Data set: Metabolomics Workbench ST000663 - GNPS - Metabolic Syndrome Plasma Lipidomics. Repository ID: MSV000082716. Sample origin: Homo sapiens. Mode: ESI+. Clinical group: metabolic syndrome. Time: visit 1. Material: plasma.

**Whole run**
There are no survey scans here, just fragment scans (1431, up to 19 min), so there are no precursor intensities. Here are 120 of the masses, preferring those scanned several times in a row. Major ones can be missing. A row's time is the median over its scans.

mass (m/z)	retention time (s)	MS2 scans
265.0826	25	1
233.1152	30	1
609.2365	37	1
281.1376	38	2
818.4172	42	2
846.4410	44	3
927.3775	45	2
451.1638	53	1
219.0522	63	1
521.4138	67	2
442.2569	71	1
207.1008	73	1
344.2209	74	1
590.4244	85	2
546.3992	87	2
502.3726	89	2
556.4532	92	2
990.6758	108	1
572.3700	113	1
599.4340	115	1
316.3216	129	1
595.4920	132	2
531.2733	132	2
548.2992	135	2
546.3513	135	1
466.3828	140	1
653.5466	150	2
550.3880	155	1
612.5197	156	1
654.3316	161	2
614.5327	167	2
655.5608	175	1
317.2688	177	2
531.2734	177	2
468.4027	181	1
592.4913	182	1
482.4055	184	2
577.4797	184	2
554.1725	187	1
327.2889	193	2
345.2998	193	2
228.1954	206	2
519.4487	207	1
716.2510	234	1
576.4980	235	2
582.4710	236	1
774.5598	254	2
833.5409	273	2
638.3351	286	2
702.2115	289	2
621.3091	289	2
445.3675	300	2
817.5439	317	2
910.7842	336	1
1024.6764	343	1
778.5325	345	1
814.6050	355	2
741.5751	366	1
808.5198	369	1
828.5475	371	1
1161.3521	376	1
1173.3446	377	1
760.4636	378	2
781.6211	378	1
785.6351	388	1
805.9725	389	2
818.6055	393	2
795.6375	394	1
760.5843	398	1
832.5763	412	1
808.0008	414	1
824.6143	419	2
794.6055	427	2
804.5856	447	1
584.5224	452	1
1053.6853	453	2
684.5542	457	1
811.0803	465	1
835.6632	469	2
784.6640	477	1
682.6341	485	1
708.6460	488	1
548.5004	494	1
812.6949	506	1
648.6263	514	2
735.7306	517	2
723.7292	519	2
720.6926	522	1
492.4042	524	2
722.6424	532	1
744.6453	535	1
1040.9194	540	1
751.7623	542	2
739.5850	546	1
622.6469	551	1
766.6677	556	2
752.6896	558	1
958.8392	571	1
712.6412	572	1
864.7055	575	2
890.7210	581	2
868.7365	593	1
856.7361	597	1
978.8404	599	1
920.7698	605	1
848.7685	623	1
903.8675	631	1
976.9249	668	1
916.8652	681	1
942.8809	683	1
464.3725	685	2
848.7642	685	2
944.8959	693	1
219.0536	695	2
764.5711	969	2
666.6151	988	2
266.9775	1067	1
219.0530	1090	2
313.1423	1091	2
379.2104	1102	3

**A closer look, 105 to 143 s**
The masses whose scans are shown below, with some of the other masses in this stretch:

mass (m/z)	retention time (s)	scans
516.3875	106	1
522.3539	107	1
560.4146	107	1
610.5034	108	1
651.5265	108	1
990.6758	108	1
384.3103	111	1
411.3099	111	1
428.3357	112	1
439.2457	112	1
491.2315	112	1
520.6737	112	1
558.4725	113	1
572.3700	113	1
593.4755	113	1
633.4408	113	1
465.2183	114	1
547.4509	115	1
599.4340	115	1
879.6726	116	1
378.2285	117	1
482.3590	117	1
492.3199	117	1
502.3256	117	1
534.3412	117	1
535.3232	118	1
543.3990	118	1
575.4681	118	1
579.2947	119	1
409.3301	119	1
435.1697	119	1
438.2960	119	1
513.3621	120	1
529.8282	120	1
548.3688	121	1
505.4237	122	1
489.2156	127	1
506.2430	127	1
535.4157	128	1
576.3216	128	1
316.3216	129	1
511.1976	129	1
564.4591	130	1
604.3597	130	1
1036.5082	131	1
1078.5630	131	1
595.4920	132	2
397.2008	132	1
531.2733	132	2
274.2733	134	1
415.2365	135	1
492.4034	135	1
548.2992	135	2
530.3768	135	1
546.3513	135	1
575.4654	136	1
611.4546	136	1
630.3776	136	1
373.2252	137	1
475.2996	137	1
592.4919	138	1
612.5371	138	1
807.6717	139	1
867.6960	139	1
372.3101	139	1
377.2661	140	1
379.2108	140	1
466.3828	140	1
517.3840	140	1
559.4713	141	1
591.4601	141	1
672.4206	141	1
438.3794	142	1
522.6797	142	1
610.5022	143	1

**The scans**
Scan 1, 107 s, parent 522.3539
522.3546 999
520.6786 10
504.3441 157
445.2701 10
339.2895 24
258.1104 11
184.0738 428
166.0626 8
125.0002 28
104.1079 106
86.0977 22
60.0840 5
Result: Fragments: 504.3441 C26H51NO6P+, 184.0738 C5H15NO4P+, 125.0002 C2H6O4P+, 104.1079 C5H14NO+. Fragments are those of a lysophosphatidylcholine. Mass fits LPC 18:1, C26H52NO7P, as [M+H]+.

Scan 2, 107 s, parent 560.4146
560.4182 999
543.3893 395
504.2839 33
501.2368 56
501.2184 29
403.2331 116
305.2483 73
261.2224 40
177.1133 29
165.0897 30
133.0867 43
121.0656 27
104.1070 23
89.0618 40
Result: Likely formula C30H54O8 ([M+NH4]+, ion C30H58NO8+).
Chance of each structure for C30H54O8 [M+NH4]+:
CCCCCCCCCCc1ccc(OCCOCCOCCOCCOCCOCCOCCO)cc1 (in silico), p=0.11
CCCCCCCC(C)(C)c1ccc(OCCOCCOCCOCCOCCOCCOCCO)cc1 (in silico), p=0.04
none of these, p=0.85

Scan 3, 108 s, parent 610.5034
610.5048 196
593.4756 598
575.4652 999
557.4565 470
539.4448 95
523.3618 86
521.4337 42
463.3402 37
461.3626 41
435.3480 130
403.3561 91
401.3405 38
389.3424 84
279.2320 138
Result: Fragment formulas: 593.4756 C36H65O6+, 575.4652 C36H63O5+, 557.4565 C36H61O4+, 279.2320 C18H31O2+. Likely formula C36H64O6 ([M+NH4]+, ion C36H68NO6+).

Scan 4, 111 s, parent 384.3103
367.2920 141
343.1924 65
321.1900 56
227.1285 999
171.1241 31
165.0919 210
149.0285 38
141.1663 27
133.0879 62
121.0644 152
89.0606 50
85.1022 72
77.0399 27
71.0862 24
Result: Likely formula C22H38O4 ([M+NH4]+, ion C22H42NO4+).
Chance of each structure for C22H38O4 [M+NH4]+:
2-[2-(2-decoxyethoxy)ethoxy]ethoxybenzene, CCCCCCCCCCOCCOCCOCCOc1ccccc1, p=0.11
none of these, p=0.89

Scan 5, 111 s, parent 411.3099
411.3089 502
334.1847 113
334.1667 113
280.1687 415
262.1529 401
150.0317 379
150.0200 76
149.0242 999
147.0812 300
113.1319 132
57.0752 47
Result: Composition C24H43O5+; not identified further. This ion alone may not settle the call.

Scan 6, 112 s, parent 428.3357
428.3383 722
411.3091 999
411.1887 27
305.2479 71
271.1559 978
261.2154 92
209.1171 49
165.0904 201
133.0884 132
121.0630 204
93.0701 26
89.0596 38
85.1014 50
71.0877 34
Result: Likely formula C24H42O5 ([M+NH4]+, ion C24H46NO5+).

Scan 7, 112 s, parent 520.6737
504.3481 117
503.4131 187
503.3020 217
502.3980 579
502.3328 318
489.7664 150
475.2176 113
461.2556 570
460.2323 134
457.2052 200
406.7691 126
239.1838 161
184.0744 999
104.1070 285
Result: Low-mass fragments fit 104.1070 C5H14NO+. Commonly read as 104.1070 (choline), though other structures fit.

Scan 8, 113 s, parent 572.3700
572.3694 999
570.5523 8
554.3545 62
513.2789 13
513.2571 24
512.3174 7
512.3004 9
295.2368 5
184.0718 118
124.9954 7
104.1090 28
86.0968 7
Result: Composition C30H55NO7P+; not identified further. This scan alone may not settle the call.

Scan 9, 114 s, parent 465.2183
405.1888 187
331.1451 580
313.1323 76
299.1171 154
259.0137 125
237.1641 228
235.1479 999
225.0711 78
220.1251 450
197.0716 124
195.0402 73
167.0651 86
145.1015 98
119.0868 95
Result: Low-mass fragments fit 145.1015 C11H13+, 119.0868 C9H11+.

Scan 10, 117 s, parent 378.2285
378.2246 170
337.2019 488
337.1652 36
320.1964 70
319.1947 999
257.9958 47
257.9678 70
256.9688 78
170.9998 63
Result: No confident match or formula.

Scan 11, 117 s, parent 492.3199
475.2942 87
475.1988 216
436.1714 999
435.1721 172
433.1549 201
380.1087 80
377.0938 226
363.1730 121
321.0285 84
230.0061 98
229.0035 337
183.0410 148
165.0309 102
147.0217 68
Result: Best ion formula, uncertain: C28H47NO4P+. This scan alone may not settle the call. Much of the strong signal is not assigned to this ion.

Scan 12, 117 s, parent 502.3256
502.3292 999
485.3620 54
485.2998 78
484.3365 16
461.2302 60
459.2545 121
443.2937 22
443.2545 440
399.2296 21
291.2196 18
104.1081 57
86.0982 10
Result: Likely the lipid LPC O-16:1 (C24H50NO6P, [M+Na]+).

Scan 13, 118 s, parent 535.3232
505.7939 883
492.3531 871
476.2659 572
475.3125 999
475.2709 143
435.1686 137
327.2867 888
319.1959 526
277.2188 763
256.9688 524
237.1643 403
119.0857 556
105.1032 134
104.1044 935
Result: Low-mass fragments fit 119.0857 C9H11+, 105.1032 C4H13N2O+.

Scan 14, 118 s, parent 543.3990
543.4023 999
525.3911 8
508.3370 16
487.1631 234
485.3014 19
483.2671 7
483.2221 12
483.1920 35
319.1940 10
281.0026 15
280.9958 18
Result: Best ion formula, uncertain: C32H56NaO5+. This ion alone may not settle the call.

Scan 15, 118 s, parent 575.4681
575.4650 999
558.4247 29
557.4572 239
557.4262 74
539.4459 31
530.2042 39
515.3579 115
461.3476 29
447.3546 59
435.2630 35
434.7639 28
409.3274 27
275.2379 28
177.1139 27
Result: Best ion formula, uncertain: C36H63O5+. This scan alone may not settle the call.

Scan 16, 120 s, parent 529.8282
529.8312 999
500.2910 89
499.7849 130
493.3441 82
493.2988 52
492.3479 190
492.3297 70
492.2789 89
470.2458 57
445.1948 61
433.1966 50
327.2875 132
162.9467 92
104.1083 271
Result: Low-mass fragments fit 104.1083 C5H14NO+. Commonly read as 104.1083 (choline), though other structures fit.

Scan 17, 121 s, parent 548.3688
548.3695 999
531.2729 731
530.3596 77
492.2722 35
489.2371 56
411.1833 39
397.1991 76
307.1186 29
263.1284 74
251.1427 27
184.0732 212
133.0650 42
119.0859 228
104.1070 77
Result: Assigned product ions: 530.3596 C28H53NO6P+, 184.0732 C5H15NO4P+, 119.0859 C9H11+, 104.1070 C5H14NO+. Composition C28H55NO7P+; not identified further.

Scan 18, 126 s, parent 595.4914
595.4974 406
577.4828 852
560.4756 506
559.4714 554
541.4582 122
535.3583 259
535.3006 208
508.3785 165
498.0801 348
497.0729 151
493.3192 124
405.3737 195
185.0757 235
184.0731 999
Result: Neutral losses: H2O to 577.4828, 2 H2O to 559.4714.

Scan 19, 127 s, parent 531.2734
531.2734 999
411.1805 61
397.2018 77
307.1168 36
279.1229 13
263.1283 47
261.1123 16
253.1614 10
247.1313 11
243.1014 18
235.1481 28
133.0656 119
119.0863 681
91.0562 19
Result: Best ion formula, uncertain: C33H39O6+. This ion alone may not settle the call.

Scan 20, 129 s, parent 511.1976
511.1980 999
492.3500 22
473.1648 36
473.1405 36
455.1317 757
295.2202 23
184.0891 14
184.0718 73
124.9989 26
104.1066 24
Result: Best ion formula, uncertain: C23H38NaO7P2+. This ion alone may not settle the call.

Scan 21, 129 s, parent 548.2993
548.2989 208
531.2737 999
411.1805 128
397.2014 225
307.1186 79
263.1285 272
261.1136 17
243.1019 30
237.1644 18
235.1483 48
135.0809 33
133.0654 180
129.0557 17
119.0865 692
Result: Likely formula C33H38O6 ([M+NH4]+, ion C33H42NO6+).

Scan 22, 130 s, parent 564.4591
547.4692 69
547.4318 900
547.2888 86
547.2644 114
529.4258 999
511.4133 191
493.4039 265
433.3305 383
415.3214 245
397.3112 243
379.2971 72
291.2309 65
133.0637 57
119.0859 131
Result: Neutral losses: H2O + NH3 to 529.4258. Low-mass fragments fit 119.0859 C9H11+.

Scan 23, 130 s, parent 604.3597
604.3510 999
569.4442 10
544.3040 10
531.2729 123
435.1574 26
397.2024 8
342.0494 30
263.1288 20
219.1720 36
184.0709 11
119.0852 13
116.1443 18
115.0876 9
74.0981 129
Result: Low-mass fragments fit 119.0852 C9H11+, 116.1443 C7H18N+, 115.0876 C5H11N2O+.

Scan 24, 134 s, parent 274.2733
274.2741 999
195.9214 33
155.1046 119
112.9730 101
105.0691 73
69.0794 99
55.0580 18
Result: Best ion formula, uncertain: C16H36NO2+.

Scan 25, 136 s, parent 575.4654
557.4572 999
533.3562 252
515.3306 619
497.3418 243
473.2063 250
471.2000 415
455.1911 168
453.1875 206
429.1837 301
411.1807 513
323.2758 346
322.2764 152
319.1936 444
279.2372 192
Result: Neutral losses: H2O to 557.4572.

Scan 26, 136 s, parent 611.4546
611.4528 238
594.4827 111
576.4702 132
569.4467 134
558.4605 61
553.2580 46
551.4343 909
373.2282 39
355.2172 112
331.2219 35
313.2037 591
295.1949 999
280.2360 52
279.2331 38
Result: Neutral losses: C2H2O to 569.4467, C2H4O2 to 551.4343.

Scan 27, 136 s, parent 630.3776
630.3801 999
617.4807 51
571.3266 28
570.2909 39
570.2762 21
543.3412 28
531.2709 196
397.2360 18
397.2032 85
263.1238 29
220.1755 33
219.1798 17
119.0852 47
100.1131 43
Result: Low-mass fragments fit 119.0852 C9H11+, 100.1131 C6H14N+.

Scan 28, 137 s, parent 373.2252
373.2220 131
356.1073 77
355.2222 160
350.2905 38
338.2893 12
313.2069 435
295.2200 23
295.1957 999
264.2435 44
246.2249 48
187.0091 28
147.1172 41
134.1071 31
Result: Ranked ion formulas (unconfirmed): C17H33N4O3S+ 0.29. Neutral losses: C2H4O2 to 313.2069.

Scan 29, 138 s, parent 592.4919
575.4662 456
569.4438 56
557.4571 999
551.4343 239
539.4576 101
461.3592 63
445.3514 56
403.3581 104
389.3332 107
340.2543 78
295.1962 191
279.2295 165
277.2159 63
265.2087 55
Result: Best ion formula, uncertain: C36H66NO5+. This scan alone may not settle the call.

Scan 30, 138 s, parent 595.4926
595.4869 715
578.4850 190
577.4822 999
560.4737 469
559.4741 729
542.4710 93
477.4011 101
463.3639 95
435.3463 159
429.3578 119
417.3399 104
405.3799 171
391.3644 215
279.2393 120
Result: Likely formula C36H66O6 ([M+H]+, ion C36H67O6+). This scan alone may not settle the call.

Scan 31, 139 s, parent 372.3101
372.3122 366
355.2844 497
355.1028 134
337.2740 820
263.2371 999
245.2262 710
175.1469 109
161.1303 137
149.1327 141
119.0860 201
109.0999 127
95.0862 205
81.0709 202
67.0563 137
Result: Level 3: C21H38O4 | [M+NH4]+ | MG 18:2 or isomer. Compound class: monoacylglycerol.

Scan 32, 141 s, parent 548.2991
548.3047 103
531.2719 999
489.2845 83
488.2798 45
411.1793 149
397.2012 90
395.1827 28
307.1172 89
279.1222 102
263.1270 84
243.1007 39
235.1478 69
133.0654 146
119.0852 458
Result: Likely formula C33H38O6 ([M+NH4]+, ion C33H42NO6+).

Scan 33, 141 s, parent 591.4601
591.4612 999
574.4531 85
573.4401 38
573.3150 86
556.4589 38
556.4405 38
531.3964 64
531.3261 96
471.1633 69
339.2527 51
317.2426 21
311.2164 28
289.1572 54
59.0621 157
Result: Best ion formula, uncertain: C34H64NaO6+. This ion alone may not settle the call.

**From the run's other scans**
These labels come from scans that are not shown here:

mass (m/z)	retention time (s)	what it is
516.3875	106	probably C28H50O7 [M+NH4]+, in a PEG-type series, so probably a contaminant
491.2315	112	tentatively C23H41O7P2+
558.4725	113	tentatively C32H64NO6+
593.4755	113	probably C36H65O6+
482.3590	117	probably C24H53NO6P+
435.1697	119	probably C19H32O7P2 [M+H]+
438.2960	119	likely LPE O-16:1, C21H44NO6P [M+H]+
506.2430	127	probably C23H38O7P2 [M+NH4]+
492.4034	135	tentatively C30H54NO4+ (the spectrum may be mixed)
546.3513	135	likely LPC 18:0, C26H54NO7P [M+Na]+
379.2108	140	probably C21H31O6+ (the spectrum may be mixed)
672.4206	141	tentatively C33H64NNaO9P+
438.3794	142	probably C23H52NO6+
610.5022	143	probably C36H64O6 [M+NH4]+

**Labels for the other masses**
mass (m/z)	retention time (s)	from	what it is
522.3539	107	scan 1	LPC 18:1, C26H52NO7P [M+H]+
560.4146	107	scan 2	probably C30H54O8 [M+NH4]+, in a PEG-type series, so probably a contaminant
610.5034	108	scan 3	probably C36H64O6 [M+NH4]+
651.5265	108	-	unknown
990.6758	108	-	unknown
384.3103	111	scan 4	probably C22H38O4 [M+NH4]+, in a PEG-type series, so probably a contaminant
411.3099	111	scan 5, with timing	probably [M+H]+ of the molecule that gives 428.3357 (C24H42O5), in a PEG-type series, so probably a contaminant
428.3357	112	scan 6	probably C24H42O5 [M+NH4]+, in a PEG-type series, so probably a contaminant
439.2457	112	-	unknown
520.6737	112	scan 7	unknown
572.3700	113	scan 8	probably C30H55NO7P+
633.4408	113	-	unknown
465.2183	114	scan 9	unknown
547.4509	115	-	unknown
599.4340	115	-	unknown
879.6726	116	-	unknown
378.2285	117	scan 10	unknown
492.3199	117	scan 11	tentatively C28H47NO4P+ (the spectrum may be mixed)
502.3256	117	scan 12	likely LPC O-16:1, C24H50NO6P [M+Na]+
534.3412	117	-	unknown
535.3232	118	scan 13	unknown
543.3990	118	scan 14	tentatively C32H56NaO5+
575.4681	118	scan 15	tentatively C36H63O5+
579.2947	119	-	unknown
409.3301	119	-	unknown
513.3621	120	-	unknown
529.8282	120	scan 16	unknown
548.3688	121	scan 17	probably C28H55NO7P+
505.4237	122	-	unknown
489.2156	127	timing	probably [M+H]+ of the molecule that gives 506.2430 (C23H38O7P2)
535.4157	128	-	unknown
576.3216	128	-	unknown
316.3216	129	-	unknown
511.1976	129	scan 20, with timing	probably [M+Na]+ of the molecule that gives 506.2430 (C23H38O7P2)
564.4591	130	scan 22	unknown
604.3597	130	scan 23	unknown
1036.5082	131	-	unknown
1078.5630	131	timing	probably [2M+NH4]+ of the molecule that gives 548.2992 (C33H38O6)
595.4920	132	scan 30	probably C36H66O6 [M+H]+
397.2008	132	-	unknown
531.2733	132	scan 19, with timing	probably [M+H]+ of the molecule that gives 548.2992 (C33H38O6)
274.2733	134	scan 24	tentatively C16H36NO2+
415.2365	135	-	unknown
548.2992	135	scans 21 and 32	probably C33H38O6 [M+NH4]+
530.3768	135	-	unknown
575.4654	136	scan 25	unknown
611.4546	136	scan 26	unknown
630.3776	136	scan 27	unknown
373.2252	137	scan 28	unknown
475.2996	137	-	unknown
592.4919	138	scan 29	tentatively C36H66NO5+
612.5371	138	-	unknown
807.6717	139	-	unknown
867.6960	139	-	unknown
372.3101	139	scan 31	tentatively MG 18:2 or an isomer, C21H38O4 [M+NH4]+
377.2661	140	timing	probably [M+Na]+ of the molecule that gives 372.3101 (tentatively MG 18:2 or an isomer)
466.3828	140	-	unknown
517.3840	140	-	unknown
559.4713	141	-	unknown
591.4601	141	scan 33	tentatively C34H64NaO6+
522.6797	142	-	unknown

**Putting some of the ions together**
- At 112 s, 2 masses probably come from one molecule, C24H42O5, in a PEG-type series, so probably a contaminant: 428.3357 [M+NH4]+ and 411.3099 [M+H]+.
- At 127 s, 3 masses probably come from one molecule, C23H38O7P2: 506.2430 [M+NH4]+, 489.2156 [M+H]+ and 511.1976 [M+Na]+.
- At 135 s, 3 masses probably come from one molecule, C33H38O6: 548.2992 [M+NH4]+, 531.2733 [M+H]+ and 1078.5630 [2M+NH4]+.
- At 139 s, 2 masses probably come from one molecule, tentatively MG 18:2 or an isomer (C21H38O4): 372.3101 [M+NH4]+ and 377.2661 [M+Na]+.